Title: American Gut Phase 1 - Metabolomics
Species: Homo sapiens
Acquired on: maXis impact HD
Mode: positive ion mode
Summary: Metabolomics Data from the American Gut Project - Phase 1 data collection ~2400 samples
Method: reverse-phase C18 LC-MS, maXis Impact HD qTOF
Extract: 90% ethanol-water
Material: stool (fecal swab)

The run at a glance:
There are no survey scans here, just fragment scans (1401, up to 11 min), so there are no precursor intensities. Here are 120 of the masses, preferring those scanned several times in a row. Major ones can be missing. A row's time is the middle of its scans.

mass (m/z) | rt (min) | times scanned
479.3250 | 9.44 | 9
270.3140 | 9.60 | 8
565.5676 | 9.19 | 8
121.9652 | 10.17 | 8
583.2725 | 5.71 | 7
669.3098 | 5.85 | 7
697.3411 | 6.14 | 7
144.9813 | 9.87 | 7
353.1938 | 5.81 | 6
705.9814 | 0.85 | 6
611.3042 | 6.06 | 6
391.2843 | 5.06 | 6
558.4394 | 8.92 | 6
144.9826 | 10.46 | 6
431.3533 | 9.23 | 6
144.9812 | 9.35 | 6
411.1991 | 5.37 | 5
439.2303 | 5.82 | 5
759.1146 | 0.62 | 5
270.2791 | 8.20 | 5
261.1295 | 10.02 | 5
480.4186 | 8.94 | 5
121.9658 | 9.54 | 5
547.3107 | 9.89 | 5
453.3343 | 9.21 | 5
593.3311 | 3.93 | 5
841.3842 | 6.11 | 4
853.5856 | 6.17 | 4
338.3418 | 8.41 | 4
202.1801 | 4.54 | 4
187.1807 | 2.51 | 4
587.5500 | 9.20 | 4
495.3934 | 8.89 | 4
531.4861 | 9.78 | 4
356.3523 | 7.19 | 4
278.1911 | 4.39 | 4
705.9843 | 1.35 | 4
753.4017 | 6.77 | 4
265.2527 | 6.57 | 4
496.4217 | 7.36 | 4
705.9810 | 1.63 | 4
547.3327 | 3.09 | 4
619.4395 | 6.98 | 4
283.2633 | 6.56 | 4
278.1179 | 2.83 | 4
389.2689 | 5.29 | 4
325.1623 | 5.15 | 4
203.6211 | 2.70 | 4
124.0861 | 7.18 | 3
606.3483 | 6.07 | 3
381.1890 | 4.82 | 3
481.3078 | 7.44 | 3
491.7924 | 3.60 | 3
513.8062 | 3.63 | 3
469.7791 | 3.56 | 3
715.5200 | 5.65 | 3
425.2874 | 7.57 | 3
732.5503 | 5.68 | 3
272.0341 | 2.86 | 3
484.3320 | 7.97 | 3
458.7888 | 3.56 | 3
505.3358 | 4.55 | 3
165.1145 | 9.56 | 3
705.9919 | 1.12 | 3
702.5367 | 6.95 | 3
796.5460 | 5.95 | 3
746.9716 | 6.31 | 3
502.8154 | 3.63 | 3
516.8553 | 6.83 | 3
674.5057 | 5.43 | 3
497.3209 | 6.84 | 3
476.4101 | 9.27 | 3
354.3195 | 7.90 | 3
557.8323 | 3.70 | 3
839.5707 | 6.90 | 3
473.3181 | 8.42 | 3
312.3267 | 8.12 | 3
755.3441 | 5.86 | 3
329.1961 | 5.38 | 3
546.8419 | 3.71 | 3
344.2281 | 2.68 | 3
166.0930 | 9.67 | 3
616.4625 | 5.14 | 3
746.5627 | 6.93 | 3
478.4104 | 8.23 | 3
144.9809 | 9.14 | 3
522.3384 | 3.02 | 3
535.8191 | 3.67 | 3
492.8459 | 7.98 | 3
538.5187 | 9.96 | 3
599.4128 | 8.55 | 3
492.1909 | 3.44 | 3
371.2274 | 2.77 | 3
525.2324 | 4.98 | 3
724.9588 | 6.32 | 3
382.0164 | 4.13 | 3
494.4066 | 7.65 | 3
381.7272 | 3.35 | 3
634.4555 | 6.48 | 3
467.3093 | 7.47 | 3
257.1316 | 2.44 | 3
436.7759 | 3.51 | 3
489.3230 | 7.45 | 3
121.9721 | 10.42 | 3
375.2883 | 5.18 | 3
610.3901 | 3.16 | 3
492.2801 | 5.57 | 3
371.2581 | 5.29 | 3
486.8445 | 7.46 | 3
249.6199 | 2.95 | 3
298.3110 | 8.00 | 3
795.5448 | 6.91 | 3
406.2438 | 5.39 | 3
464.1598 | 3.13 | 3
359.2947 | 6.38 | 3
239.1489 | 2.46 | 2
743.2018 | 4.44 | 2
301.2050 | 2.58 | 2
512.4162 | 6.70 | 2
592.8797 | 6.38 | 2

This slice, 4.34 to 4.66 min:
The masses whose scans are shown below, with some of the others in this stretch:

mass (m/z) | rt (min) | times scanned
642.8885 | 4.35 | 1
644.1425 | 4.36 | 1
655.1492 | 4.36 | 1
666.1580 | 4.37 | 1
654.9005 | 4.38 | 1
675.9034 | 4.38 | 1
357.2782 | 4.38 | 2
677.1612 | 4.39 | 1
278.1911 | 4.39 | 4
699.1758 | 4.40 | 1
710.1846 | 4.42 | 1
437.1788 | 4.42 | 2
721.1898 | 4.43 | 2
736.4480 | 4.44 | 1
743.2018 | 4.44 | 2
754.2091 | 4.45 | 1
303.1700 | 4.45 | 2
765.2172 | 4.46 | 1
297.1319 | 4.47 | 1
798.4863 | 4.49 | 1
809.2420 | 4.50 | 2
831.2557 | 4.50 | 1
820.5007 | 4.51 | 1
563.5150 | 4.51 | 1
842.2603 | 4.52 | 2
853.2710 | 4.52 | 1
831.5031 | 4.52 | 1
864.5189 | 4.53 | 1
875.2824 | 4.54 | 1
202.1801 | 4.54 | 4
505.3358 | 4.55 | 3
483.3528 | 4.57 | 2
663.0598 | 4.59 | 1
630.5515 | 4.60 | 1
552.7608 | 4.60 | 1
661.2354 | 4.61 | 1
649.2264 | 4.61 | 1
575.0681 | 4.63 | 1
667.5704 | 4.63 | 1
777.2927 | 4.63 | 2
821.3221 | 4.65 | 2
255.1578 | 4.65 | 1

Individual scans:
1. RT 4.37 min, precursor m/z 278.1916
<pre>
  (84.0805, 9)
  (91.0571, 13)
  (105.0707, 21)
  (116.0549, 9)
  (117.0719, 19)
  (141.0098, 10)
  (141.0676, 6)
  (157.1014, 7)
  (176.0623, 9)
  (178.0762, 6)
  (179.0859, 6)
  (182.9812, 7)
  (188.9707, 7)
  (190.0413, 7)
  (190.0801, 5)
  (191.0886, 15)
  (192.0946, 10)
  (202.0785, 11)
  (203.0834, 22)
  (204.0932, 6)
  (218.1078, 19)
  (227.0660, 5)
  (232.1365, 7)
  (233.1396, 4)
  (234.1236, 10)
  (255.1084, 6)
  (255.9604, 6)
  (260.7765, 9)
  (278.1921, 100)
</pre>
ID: Small ions: 157.1014 C12H13+, 84.0805 C5H10N+. Often a marker: 84.0805 (lysine or pipecolate immonium); isomers are possible. No formula scored well. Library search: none.

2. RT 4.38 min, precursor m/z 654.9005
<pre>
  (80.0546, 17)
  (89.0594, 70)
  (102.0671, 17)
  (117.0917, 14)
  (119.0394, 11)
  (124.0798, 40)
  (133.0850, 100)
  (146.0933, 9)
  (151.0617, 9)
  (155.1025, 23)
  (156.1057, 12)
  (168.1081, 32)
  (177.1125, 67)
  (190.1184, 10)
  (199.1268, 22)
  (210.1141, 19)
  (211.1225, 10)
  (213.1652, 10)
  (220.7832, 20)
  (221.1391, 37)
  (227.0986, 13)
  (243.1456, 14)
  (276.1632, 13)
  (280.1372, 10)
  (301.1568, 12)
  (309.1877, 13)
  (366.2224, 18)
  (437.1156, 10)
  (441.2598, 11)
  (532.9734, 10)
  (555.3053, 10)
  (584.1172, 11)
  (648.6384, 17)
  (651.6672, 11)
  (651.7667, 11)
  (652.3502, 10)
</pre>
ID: Small ions: 117.0917 C6H13O2+, 89.0594 C4H9O2+. Often a marker: 89.0594 (polyethylene glycol unit); isomers are possible. No formula scored well. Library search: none.

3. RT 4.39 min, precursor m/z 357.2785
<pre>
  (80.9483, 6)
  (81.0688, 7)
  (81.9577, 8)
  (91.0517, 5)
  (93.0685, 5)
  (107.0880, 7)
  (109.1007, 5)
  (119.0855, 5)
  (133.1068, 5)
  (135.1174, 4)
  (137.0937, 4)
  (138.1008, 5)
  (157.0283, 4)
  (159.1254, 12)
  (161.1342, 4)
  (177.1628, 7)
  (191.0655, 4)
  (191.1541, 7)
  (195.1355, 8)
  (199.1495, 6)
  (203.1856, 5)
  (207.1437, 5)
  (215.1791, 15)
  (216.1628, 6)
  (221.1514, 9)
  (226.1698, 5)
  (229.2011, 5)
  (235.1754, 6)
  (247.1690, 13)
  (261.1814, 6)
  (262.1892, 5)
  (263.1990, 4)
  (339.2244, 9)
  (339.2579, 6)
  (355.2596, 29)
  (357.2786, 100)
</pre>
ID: The ion is C24H37O2+. A better scan would help confirm this.

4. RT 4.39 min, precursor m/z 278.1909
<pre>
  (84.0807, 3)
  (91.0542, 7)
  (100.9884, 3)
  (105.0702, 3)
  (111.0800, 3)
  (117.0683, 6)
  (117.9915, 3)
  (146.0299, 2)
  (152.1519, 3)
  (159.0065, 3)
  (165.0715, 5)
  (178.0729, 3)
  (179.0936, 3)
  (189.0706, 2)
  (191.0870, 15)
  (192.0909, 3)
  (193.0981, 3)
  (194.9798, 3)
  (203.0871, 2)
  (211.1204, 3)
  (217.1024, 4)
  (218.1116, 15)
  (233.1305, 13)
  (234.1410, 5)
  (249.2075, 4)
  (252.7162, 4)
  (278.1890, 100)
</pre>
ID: The ion is C20H24N+.

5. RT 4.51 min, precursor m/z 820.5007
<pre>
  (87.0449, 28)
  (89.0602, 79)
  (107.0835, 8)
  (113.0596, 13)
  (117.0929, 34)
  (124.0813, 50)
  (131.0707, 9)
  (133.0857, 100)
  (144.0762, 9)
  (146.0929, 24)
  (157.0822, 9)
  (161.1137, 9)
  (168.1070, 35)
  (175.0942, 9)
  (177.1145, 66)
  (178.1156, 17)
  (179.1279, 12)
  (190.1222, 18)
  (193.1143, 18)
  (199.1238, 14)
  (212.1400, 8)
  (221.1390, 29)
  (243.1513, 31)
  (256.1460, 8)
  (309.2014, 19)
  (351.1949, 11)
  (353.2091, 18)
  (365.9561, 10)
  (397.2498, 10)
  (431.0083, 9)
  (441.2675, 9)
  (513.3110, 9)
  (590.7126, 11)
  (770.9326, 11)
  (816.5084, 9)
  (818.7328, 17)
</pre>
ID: Small ions: 144.0762 C5H10N3O2+, 131.0707 C6H11O3+, 89.0602 C4H9O2+, 87.0449 C4H7O2+. Often a marker: 89.0602 (polyethylene glycol unit); isomers are possible. No formula scored well. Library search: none.

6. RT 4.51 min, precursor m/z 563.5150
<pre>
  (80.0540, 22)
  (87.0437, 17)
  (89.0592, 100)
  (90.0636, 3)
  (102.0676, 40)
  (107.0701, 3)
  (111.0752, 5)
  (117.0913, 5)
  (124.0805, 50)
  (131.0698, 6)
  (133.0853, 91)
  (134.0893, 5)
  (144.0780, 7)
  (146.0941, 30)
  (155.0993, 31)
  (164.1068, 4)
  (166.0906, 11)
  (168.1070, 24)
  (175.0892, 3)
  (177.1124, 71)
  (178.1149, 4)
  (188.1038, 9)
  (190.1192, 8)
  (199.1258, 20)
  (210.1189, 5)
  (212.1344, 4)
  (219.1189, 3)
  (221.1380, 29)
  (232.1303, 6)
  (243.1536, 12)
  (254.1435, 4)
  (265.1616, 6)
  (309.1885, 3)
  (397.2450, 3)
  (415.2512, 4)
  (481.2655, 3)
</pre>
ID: Small ions: 89.0592 C4H9O2+, 87.0437 C4H7O2+. Often a marker: 89.0592 (polyethylene glycol unit); isomers are possible. No formula scored well. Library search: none.

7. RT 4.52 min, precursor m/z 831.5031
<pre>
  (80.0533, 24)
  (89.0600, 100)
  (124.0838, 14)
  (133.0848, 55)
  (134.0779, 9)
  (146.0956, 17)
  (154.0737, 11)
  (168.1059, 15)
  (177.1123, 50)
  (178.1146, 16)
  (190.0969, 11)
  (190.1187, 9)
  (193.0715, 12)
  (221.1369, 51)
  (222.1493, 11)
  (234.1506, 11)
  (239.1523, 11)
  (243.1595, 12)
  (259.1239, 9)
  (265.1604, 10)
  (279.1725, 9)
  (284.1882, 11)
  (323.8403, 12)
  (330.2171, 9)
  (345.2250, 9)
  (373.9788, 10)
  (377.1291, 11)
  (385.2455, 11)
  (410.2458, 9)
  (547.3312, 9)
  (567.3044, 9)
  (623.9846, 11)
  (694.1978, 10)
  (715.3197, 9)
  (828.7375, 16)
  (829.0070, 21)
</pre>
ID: Best ion formula, uncertain: C48H72NaO10+. A better scan would help confirm this. Estimated probability 0.86.
Peak formulas, by exact mass:
  567.3044 C35H44NaO5+
  243.1595 C13H23O4+
  193.0715 C7H13O6+

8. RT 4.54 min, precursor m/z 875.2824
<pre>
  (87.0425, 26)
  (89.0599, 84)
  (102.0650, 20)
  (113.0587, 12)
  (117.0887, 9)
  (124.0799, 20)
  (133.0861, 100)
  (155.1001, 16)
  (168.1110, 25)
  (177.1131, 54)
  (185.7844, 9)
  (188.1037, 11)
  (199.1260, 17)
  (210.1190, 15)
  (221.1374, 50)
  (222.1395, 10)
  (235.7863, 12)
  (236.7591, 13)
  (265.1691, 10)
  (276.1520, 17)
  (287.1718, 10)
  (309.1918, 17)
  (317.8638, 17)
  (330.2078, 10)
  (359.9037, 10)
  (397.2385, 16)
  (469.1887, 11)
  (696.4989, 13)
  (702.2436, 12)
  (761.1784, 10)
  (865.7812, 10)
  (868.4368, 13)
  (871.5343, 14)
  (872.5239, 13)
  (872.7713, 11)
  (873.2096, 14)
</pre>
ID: Small ions: 102.0650 C3H8N3O+, 89.0599 C4H9O2+. Often a marker: 89.0599 (polyethylene glycol unit); isomers are possible. No formula scored well. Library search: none.

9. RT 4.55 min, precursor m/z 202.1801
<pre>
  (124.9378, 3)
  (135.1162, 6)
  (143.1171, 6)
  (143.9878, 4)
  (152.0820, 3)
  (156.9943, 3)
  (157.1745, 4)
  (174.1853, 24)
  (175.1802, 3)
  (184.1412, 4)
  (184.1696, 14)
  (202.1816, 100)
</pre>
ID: Mass differences fit H2O to 184.1696, CO to 174.1853. Tentative formulas, best first: C11H24NO2+, score 0.89. Top candidate: [M+H]+ of C11H23NO2. Under C11H24NO2+: assigned ions: 184.1696 C11H22NO+, 174.1853 C10H24NO+, 135.1162 C10H15+. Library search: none.

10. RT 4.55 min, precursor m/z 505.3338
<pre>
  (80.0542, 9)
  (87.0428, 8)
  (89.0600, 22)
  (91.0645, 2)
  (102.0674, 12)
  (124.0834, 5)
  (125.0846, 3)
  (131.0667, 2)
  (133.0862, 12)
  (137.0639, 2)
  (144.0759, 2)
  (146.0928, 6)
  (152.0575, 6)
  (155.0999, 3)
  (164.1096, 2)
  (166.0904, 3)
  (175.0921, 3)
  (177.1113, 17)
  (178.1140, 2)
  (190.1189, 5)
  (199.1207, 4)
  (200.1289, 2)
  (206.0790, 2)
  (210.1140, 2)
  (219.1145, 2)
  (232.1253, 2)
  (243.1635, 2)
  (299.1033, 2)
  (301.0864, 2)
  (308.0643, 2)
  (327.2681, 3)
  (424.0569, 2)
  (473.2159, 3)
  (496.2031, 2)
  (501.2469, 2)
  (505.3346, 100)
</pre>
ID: Small ions: 144.0759 C5H10N3O2+, 89.0600 C4H9O2+. Often a marker: 89.0600 (polyethylene glycol unit); isomers are possible. No formula scored well. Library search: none.

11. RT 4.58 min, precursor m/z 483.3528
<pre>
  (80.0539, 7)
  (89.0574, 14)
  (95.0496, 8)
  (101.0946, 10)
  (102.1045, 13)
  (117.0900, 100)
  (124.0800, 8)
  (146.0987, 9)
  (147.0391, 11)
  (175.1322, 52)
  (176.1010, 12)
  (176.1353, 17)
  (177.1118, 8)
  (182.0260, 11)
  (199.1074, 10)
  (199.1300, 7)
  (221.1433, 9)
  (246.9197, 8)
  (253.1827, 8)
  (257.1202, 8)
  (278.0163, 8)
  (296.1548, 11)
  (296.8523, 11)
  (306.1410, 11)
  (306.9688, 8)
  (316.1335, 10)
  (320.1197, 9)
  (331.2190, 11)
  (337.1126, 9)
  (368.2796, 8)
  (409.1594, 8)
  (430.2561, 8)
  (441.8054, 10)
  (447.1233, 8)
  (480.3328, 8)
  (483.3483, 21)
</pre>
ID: [M+H]+ of C24H50O9; best candidate, uncertain: PPG (8), CC(O)COC(C)COC(C)COC(C)COC(C)COC(C)COC(C)COC(C)CO. Estimated probability 0.51.
Ranked candidates for C24H50O9 [M+H]+:
  51% PPG (8), CC(O)COC(C)COC(C)COC(C)COC(C)COC(C)COC(C)COC(C)CO
  7% CC(O)COC(C)COC(C)COC(C)COCC(C)OCC(C)OCC(C)OCC(C)O
  42% other
Peak formulas, by exact mass:
  483.3483 precursor
  175.1322 C9H19O3+
  117.0900 C6H13O2+
  95.0496 C6H7O+

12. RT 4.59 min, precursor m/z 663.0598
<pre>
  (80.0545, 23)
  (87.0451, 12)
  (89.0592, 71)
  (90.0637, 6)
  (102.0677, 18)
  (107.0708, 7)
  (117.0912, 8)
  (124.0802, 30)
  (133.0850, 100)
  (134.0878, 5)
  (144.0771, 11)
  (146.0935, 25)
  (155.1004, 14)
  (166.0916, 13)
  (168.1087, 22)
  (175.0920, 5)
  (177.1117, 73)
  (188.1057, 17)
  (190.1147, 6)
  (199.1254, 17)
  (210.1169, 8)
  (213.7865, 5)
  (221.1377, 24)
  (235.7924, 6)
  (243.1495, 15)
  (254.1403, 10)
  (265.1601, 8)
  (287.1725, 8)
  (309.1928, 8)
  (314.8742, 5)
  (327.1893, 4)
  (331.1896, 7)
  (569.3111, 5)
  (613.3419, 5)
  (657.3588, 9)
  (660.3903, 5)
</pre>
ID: Small ions: 117.0912 C6H13O2+, 107.0708 C4H11O3+, 89.0592 C4H9O2+. Often a marker: 89.0592 (polyethylene glycol unit); isomers are possible. No formula scored well. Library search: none.

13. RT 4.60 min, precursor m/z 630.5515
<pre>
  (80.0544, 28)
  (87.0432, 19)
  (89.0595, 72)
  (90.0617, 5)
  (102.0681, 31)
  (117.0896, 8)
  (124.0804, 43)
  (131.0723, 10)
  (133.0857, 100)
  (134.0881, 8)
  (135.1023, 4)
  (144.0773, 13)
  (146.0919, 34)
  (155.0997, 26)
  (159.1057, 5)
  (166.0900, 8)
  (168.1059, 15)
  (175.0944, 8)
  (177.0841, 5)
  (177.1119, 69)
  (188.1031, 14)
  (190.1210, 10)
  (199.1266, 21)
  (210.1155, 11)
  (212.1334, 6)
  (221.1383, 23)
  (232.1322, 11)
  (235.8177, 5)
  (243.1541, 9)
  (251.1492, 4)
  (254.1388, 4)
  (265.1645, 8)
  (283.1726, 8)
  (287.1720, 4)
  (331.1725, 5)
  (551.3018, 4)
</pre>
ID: Small ions: 146.0919 C5H12N3O2+, 89.0595 C4H9O2+, 87.0432 C4H7O2+. Often a marker: 89.0595 (polyethylene glycol unit); isomers are possible. No formula scored well. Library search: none.

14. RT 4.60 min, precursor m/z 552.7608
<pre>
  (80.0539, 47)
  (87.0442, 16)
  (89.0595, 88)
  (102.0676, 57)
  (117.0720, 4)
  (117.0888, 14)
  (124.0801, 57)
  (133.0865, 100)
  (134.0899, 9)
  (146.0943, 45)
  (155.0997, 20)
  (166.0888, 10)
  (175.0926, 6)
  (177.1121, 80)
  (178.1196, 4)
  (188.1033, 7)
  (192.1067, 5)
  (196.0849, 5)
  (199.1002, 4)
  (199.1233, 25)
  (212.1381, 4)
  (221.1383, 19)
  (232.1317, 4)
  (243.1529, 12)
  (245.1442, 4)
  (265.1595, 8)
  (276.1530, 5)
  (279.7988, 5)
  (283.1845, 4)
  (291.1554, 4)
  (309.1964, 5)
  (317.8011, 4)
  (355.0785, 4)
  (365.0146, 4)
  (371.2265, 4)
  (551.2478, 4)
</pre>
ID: Small ions: 89.0595 C4H9O2+, 87.0442 C4H7O2+. Often a marker: 89.0595 (polyethylene glycol unit); isomers are possible. No formula scored well. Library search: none.

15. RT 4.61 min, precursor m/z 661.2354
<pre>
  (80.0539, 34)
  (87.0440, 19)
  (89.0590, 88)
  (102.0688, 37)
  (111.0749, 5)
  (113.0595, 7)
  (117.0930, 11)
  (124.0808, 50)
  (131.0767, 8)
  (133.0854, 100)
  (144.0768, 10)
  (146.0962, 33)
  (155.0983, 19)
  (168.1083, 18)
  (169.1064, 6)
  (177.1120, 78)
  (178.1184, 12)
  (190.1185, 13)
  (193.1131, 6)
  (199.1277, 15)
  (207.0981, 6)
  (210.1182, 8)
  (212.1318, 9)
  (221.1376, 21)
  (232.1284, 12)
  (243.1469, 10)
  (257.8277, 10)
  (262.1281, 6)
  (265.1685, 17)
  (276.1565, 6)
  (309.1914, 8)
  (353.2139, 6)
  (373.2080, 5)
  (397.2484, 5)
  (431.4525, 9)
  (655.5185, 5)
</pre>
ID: Small ions: 146.0962 C10H12N+, 89.0590 C4H9O2+, 87.0440 C4H7O2+. Often a marker: 89.0590 (polyethylene glycol unit); isomers are possible. No formula scored well. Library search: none.

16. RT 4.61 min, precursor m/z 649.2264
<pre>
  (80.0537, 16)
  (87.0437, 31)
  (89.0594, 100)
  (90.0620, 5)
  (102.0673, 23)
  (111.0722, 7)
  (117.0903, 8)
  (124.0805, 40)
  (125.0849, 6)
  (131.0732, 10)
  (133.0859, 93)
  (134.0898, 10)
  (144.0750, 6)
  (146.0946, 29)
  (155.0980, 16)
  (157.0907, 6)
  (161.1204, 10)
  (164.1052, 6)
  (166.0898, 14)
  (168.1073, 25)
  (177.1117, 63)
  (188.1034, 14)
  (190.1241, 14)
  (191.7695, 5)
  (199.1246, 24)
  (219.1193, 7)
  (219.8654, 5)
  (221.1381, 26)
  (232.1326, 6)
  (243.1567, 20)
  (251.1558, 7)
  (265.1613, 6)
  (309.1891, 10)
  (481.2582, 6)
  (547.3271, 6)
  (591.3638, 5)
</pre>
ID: Small ions: 89.0594 C4H9O2+, 87.0437 C4H7O2+. Often a marker: 89.0594 (polyethylene glycol unit); isomers are possible. No formula scored well. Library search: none.

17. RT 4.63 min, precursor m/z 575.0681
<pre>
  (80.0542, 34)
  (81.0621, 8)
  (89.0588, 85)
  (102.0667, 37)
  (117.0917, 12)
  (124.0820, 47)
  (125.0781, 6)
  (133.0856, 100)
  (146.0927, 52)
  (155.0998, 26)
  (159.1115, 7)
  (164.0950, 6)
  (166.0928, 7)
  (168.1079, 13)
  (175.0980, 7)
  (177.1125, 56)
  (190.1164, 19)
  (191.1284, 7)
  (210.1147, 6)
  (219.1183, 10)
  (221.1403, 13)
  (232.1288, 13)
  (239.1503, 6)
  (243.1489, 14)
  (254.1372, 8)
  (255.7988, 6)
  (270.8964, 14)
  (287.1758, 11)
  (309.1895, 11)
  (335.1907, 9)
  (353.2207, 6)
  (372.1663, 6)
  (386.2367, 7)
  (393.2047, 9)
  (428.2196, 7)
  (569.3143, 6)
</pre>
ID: Small ions: 117.0917 C6H13O2+, 89.0588 C4H9O2+. Often a marker: 89.0588 (polyethylene glycol unit); isomers are possible. No formula scored well. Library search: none.

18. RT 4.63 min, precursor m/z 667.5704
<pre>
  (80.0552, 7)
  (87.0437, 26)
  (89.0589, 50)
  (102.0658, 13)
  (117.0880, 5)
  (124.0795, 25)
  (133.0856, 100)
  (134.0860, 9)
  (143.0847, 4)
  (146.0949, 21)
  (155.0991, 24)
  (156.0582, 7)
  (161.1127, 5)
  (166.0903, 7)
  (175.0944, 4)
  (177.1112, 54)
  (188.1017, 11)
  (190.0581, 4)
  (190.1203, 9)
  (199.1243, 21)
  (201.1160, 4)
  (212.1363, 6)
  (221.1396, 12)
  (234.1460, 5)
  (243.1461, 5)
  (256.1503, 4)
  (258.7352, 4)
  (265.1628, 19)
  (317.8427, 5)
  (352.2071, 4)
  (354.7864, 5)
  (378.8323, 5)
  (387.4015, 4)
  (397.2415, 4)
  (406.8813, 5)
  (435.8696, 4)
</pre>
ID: Small ions: 89.0589 C4H9O2+, 87.0437 C4H7O2+. Often a marker: 89.0589 (polyethylene glycol unit); isomers are possible. No formula scored well. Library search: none.

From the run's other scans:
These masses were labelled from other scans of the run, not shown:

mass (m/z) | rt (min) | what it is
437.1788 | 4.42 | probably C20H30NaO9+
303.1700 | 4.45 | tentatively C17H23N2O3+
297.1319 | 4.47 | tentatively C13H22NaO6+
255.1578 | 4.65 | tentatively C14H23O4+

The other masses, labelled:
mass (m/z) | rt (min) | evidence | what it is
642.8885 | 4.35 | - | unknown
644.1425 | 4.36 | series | likely a PEG-type polymer or detergent, one of a series 44.026 Da apart in neutral mass
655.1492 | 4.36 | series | likely a PEG-type polymer or detergent, one of a series 44.026 Da apart in neutral mass
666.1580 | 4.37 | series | likely a PEG-type polymer or detergent, one of a series 44.026 Da apart in neutral mass
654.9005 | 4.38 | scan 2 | unknown
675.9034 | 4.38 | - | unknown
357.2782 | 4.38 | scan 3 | probably C24H37O2+
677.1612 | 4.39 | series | likely a PEG-type polymer or detergent, one of a series 44.026 Da apart in neutral mass
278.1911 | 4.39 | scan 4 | probably C20H24N+
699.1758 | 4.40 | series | likely a PEG-type polymer or detergent, one of a series 44.026 Da apart in neutral mass
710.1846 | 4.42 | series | likely a PEG-type polymer or detergent, one of a series 44.026 Da apart in neutral mass
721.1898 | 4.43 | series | likely a PEG-type polymer or detergent, one of a series 44.026 Da apart in neutral mass
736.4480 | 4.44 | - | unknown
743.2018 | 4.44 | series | likely a PEG-type polymer or detergent, one of a series 44.026 Da apart in neutral mass
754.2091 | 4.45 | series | likely a PEG-type polymer or detergent, one of a series 44.026 Da apart in neutral mass
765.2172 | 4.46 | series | likely a PEG-type polymer or detergent, one of a series 44.026 Da apart in neutral mass
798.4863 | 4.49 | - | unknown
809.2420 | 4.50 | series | likely a PEG-type polymer or detergent, one of a series 44.026 Da apart in neutral mass
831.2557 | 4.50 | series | likely a PEG-type polymer or detergent, one of a series 44.026 Da apart in neutral mass
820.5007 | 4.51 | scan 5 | unknown
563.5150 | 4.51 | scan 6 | unknown
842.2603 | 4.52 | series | likely a PEG-type polymer or detergent, one of a series 44.026 Da apart in neutral mass
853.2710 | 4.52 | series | likely a PEG-type polymer or detergent, one of a series 44.026 Da apart in neutral mass
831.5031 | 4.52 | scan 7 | tentatively C48H72NaO10+
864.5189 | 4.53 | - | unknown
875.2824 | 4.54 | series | likely a PEG-type polymer or detergent, one of a series 44.026 Da apart in neutral mass
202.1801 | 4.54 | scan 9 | unknown
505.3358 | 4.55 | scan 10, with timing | probably [M+Na]+ of the molecule that gives 483.3528 (tentatively PPG (8)), usually a lab contaminant
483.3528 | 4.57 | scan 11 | tentatively PPG (8), C24H50O9 [M+H]+, usually a lab contaminant
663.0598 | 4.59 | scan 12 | unknown
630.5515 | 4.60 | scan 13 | unknown
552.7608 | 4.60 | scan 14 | unknown
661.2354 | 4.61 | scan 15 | unknown
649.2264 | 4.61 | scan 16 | unknown
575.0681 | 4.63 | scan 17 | unknown
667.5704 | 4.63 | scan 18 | unknown
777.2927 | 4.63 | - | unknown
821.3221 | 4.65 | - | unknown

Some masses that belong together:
- At 4.57 min, 2 masses probably come from one molecule, tentatively PPG (8) (C24H50O9), usually a lab contaminant: 483.3528 [M+H]+ and 505.3358 [M+Na]+.